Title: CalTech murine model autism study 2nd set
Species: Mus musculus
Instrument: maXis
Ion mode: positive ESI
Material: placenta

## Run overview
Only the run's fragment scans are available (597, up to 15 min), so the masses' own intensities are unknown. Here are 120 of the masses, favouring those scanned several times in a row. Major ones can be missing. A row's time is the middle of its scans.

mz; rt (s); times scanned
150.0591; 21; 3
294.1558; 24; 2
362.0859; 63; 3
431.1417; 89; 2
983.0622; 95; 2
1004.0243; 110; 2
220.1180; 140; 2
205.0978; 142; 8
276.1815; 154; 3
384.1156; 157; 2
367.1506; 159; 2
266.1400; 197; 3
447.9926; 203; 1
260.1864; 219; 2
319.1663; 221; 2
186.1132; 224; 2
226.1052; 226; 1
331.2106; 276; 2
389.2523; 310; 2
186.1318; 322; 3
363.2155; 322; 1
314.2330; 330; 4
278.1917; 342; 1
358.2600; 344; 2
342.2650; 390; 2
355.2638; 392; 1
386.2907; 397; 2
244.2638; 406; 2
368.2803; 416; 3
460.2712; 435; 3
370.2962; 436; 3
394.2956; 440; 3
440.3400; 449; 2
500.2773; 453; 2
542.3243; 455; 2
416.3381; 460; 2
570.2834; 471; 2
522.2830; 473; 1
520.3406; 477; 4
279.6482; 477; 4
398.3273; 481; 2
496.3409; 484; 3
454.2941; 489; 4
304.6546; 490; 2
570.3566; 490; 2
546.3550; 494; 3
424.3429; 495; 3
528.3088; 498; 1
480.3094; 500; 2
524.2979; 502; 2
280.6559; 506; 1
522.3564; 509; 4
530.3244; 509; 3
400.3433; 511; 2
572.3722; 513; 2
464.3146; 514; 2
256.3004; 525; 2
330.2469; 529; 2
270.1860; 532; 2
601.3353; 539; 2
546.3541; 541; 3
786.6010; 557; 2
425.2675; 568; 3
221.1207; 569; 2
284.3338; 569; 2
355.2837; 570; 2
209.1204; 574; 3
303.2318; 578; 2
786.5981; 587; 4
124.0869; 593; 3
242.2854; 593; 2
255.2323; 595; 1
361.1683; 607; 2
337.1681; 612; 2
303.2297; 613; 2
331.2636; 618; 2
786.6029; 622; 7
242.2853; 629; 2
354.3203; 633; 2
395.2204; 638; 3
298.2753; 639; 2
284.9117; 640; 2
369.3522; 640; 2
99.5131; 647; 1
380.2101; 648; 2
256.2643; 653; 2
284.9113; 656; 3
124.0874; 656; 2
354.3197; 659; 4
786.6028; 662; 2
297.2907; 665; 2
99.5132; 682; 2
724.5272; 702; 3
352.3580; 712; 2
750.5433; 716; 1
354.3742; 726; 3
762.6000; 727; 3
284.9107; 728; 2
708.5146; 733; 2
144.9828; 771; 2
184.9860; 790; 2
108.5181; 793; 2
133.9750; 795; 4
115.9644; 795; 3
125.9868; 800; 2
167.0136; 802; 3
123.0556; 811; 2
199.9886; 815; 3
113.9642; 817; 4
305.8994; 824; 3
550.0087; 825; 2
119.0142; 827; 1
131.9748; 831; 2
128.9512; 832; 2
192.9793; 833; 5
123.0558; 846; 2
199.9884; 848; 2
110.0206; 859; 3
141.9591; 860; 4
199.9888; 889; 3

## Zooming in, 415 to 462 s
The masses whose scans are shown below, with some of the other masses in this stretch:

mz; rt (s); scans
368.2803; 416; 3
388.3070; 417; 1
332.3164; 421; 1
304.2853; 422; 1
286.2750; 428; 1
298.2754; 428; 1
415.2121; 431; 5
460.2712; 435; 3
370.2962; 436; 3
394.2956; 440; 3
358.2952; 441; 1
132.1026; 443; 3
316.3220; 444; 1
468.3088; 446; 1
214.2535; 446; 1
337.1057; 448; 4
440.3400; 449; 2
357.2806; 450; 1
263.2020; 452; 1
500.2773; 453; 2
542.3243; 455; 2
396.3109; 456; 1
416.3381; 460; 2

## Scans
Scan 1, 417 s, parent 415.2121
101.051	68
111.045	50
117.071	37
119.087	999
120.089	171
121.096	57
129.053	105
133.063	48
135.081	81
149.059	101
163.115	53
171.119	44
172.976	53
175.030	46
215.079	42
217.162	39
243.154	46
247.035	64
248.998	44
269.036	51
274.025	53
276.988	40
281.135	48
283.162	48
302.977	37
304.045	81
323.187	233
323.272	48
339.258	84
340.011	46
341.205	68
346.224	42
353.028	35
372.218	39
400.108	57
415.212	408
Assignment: C24H31O6+; most likely C24H30O6 as [M+H]+. No structure assigned.

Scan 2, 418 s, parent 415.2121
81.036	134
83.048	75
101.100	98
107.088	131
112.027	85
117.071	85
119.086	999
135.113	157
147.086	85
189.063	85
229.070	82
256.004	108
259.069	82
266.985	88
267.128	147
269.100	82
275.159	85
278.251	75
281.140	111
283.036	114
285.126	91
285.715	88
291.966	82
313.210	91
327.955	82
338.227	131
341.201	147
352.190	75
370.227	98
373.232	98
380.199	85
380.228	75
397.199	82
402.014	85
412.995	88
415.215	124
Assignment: Ion formula probably C24H31O6+.
Peak formulas, by exact mass: 415.215 C24H31O6+ (precursor) | 281.140 C15H21O5+ | 119.086 C9H11+ | 117.071 C9H9+
Candidates, with the chance of each: 0.21 Dimethyldibenzylidene sorbitol, Cc1ccc(C2OC3COC(c4ccc(C)c(C)c4)OC3C(C(O)CO)O2)cc1C as [M+H]+ | 0.12 Schizandrin, COc1cc2c(c(OC)c1OC)-c1c(cc(OC)c(OC)c1OC)CC(C)(O)C(C)C2 as [M+H-H2O]+ | 0.10 CCc1ccc(C2OC3COC(c4ccc(CC)cc4)OC3C(C(O)CO)O2)cc1 as [M+H]+ | 0.07 Cc1ccc(C2OC3COC(c4ccc(C)cc4C)OC3C(C(O)CO)O2)c(C)c1 as [M+H]+ | 0.05 Cc1cc(C)cc(C2OC3COC(c4cc(C)cc(C)c4)OC3C(C(O)CO)O2)c1 as [M+H]+ | 0.45 none of these

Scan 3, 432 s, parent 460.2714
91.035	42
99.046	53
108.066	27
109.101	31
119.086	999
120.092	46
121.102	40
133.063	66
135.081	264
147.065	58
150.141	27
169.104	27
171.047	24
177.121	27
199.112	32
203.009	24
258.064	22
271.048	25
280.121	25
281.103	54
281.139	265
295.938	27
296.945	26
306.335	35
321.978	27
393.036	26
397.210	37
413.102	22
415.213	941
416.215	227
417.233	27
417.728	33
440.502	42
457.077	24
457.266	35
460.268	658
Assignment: Ion formula probably C26H38NO6+.
Peak formulas, by exact mass: 460.268 C26H38NO6+ (precursor) | 415.213 C24H31O6+ (loss of C2H7N) | 281.139 C15H21O5+ | 281.103 C14H17O6+ | 147.065 C6H11O4+ | 135.081 C9H11O+ | 119.086 C9H11+

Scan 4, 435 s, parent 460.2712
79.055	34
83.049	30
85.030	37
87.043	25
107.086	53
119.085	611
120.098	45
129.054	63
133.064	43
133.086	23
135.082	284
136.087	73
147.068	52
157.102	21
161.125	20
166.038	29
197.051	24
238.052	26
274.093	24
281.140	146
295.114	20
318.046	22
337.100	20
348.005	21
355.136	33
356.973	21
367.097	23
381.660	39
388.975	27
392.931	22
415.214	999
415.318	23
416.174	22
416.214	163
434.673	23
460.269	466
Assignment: Neutral losses: C2H7N to 415.214. Low-mass fragments fit 107.086 C8H11+. No confident formula. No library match.

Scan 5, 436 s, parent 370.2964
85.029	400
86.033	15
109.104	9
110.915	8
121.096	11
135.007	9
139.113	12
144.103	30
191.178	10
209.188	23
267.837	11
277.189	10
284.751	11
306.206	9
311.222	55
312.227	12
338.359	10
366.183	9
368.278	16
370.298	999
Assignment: Level 3: CAR 14:1 | C21H39NO4 | [M+H]+. Double-bond position and branching are not determined.
Peak formulas, by exact mass: 370.298 C21H40NO4+ (precursor) | 311.222 C18H31O4+ (loss of C3H9N) | 144.103 C7H14NO2+ | 85.029 C4H5O2+

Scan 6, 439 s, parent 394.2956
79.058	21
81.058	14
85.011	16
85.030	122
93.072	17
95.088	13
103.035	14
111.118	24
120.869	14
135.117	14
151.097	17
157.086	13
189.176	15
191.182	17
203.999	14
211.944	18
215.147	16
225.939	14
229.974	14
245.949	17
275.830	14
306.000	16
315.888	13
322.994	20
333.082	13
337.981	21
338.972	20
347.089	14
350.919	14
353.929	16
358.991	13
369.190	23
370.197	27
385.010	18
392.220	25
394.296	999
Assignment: The ion is C23H40NO4+. A better scan would help confirm this.

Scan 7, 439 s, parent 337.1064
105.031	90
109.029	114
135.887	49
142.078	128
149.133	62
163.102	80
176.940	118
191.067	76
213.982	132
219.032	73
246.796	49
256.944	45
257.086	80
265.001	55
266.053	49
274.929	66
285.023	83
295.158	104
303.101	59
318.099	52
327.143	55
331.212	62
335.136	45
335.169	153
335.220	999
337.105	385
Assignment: Low-mass fragments fit 149.133 C11H17+, 109.029 C6H5O2+. No confident formula. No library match.

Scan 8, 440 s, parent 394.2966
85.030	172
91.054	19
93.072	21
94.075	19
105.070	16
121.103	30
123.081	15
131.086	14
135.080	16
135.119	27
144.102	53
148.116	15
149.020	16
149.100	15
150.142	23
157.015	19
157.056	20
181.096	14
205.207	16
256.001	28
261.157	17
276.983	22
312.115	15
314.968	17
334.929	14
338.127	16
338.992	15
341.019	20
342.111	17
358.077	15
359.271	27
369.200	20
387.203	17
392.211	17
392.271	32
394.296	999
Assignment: Ion formula probably C23H40NO4+. A better scan would help confirm this.

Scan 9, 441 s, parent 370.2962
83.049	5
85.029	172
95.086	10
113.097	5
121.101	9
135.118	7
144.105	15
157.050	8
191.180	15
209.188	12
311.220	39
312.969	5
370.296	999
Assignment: C21H40NO4+; most likely C21H40NO4 as [M]+. No structure assigned. Likely class: Fatty Acyls.
Peak formulas, by exact mass: 370.296 C21H40NO4+ (precursor) | 191.180 C14H23+ | 157.050 C7H9O4+ | 135.118 C10H15+ | 121.101 C9H13+ | 95.086 C7H11+ | 85.029 C4H5O2+

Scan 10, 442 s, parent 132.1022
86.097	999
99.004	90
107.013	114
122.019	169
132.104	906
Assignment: C6H14NO2+; most likely C6H13NO2 as [M+H]+. No structure assigned. Likely class: Carboxylic acids and derivatives.
Peak formulas, by exact mass: 132.104 C6H14NO2+ (precursor) | 86.097 C5H12N+ (loss of CH2O2)
Candidates for C6H13NO2 [M+H]+, with the chance of each: 0.27 Isoleucine, CCC(C)C(N)C(=O)O | 0.05 Leucine, CC(C)CC(N)C(=O)O | 0.68 none of these

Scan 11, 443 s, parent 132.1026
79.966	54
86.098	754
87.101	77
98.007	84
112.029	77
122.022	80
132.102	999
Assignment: The ion is C6H14NO2+. A better scan would help confirm this.

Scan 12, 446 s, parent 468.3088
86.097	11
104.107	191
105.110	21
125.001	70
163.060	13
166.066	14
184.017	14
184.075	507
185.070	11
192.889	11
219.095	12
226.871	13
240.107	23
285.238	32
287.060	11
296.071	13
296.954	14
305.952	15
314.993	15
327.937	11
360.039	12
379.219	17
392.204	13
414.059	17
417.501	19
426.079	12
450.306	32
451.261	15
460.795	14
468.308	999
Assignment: The ion is C22H47NO7P+. Likely class: Glycerophospholipids. A better scan would help confirm this.
Peak formulas, by exact mass: 468.308 C22H47NO7P+ (precursor) | 184.075 C12H10NO+ | 125.001 C2H6O4P+ | 104.107 C5H14NO+

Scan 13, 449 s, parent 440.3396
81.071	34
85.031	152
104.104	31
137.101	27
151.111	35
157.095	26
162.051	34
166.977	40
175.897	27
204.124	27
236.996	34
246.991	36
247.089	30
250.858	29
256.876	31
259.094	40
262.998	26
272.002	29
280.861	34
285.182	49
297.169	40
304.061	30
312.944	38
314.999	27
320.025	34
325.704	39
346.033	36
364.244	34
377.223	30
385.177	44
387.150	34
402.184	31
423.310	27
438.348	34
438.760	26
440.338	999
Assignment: Ion formula probably C25H46NO5+. A better scan would help confirm this.

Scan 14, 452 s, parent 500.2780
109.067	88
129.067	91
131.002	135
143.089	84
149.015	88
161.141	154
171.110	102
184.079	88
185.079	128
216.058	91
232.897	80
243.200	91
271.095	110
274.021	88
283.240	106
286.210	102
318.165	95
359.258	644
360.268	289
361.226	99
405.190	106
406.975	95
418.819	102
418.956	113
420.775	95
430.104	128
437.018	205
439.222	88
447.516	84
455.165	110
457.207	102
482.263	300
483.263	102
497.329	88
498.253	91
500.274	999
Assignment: Level 4: C25H43NO7P+.
Peak formulas, by exact mass: 500.274 C25H43NO7P+ (precursor) | 361.226 C21H31NO4+• | 360.268 C19H39NO3P+ | 359.258 C23H35O3+ | 271.095 C9H20O7P+

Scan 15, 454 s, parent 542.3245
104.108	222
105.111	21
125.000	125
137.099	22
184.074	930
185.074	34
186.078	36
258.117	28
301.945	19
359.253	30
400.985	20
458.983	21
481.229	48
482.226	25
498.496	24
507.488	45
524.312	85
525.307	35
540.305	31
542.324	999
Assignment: [M+H]+ of LPC 20:5, C28H48NO7P (rule-based lipid annotation).
Peak formulas, by exact mass: 542.324 C28H49NO7P+ (precursor) | 184.074 C5H15NO4P+ | 125.000 C2H6O4P+ | 104.108 C5H14NO+

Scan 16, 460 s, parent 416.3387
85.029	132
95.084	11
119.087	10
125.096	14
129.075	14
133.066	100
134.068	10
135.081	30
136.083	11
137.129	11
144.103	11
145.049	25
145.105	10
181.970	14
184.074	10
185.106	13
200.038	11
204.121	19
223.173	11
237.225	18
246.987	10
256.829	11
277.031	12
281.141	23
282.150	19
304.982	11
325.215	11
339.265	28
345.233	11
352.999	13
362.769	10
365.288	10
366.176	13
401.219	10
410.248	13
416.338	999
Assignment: Fragments are those of a acylcarnitine. Mass fits CAR 16:0;O, C23H45NO5, as [M+H]+. Only the carbons, unsaturation and extra oxygens of the chain are known.
Peak formulas, by exact mass: 416.338 C23H46NO5+ (precursor) | 144.103 C7H14NO2+ | 135.081 C9H11O+ | 133.066 C9H9O+ | 125.096 C8H13O+ | 119.087 C9H11+ | 85.029 C4H5O2+

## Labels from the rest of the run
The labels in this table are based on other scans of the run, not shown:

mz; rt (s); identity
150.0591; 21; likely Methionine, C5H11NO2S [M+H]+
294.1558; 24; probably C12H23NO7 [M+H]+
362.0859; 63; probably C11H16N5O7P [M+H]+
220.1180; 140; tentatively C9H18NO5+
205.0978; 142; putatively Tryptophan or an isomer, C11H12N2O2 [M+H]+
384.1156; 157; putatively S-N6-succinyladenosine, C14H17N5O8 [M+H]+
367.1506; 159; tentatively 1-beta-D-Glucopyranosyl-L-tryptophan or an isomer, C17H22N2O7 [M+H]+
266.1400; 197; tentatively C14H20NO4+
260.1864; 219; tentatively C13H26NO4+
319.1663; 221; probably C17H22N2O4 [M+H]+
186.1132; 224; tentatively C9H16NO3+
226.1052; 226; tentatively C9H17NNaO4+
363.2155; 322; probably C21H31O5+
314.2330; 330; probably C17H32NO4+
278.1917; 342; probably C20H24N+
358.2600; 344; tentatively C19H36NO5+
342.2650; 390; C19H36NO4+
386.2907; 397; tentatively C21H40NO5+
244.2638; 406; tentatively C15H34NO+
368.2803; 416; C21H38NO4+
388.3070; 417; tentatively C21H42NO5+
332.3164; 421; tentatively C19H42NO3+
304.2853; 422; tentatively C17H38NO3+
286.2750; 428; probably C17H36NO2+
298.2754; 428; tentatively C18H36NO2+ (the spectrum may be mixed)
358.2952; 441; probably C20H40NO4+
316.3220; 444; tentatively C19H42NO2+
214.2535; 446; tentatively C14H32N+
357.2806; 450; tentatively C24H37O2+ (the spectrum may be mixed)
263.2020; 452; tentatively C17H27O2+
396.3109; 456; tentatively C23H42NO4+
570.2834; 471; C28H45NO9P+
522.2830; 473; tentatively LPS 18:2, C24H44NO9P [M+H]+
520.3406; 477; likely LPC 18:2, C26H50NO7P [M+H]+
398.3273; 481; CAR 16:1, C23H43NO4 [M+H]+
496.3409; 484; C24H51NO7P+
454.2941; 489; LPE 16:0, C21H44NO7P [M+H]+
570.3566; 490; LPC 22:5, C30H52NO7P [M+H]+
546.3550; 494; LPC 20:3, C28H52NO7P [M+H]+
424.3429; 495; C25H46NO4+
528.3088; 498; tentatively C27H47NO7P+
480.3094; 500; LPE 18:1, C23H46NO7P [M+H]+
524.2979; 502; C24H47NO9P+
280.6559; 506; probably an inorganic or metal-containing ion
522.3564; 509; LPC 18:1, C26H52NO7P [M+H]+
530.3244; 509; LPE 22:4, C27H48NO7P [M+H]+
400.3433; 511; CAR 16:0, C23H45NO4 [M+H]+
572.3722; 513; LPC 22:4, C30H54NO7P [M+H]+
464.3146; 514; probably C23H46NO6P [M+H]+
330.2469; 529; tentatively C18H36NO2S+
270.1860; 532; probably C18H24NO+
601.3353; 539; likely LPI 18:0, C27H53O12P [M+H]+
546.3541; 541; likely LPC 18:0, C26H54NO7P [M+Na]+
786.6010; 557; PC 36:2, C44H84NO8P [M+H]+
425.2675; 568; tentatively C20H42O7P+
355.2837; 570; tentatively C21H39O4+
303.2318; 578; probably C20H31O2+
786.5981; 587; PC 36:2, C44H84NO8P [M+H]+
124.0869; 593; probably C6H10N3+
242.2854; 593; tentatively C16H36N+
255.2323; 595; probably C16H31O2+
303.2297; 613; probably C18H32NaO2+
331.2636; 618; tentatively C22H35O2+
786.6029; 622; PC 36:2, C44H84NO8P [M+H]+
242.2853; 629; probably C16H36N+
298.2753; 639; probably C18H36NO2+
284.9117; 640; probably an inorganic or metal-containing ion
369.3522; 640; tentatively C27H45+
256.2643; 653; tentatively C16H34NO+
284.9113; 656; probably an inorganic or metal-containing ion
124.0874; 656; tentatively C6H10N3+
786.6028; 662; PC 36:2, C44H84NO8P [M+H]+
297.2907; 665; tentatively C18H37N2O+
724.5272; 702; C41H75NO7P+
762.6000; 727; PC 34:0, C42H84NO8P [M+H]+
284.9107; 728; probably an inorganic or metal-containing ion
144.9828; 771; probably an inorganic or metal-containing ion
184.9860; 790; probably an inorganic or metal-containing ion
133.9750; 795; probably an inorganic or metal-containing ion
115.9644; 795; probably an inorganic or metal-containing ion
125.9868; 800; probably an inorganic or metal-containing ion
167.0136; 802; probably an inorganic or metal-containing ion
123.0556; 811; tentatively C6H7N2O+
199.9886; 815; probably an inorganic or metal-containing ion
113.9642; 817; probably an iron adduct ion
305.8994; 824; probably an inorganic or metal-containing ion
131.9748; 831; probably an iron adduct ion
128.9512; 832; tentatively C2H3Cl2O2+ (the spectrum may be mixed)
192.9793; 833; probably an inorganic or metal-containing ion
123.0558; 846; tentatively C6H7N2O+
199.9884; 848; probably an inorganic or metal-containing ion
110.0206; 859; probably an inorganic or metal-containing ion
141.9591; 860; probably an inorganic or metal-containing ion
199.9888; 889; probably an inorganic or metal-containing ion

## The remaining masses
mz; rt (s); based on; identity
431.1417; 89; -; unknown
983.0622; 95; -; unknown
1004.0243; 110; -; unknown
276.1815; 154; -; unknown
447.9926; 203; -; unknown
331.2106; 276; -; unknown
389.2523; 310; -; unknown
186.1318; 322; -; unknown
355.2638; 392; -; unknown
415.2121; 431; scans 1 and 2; probably C24H30O6 [M+H]+
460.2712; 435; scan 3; tentatively C26H38NO6+
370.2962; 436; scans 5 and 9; CAR 14:1, C21H39NO4 [M+H]+
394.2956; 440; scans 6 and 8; probably C23H40NO4+
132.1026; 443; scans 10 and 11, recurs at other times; probably C6H13NO2 [M+H]+ (perhaps background, or a peak's tail)
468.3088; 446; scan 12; probably C22H47NO7P+
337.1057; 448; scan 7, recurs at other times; unknown (perhaps background, or a peak's tail)
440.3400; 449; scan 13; tentatively C25H46NO5+
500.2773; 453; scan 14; C25H43NO7P+
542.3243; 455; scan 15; LPC 20:5, C28H48NO7P [M+H]+
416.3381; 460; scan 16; CAR 16:0;O, C23H45NO5 [M+H]+
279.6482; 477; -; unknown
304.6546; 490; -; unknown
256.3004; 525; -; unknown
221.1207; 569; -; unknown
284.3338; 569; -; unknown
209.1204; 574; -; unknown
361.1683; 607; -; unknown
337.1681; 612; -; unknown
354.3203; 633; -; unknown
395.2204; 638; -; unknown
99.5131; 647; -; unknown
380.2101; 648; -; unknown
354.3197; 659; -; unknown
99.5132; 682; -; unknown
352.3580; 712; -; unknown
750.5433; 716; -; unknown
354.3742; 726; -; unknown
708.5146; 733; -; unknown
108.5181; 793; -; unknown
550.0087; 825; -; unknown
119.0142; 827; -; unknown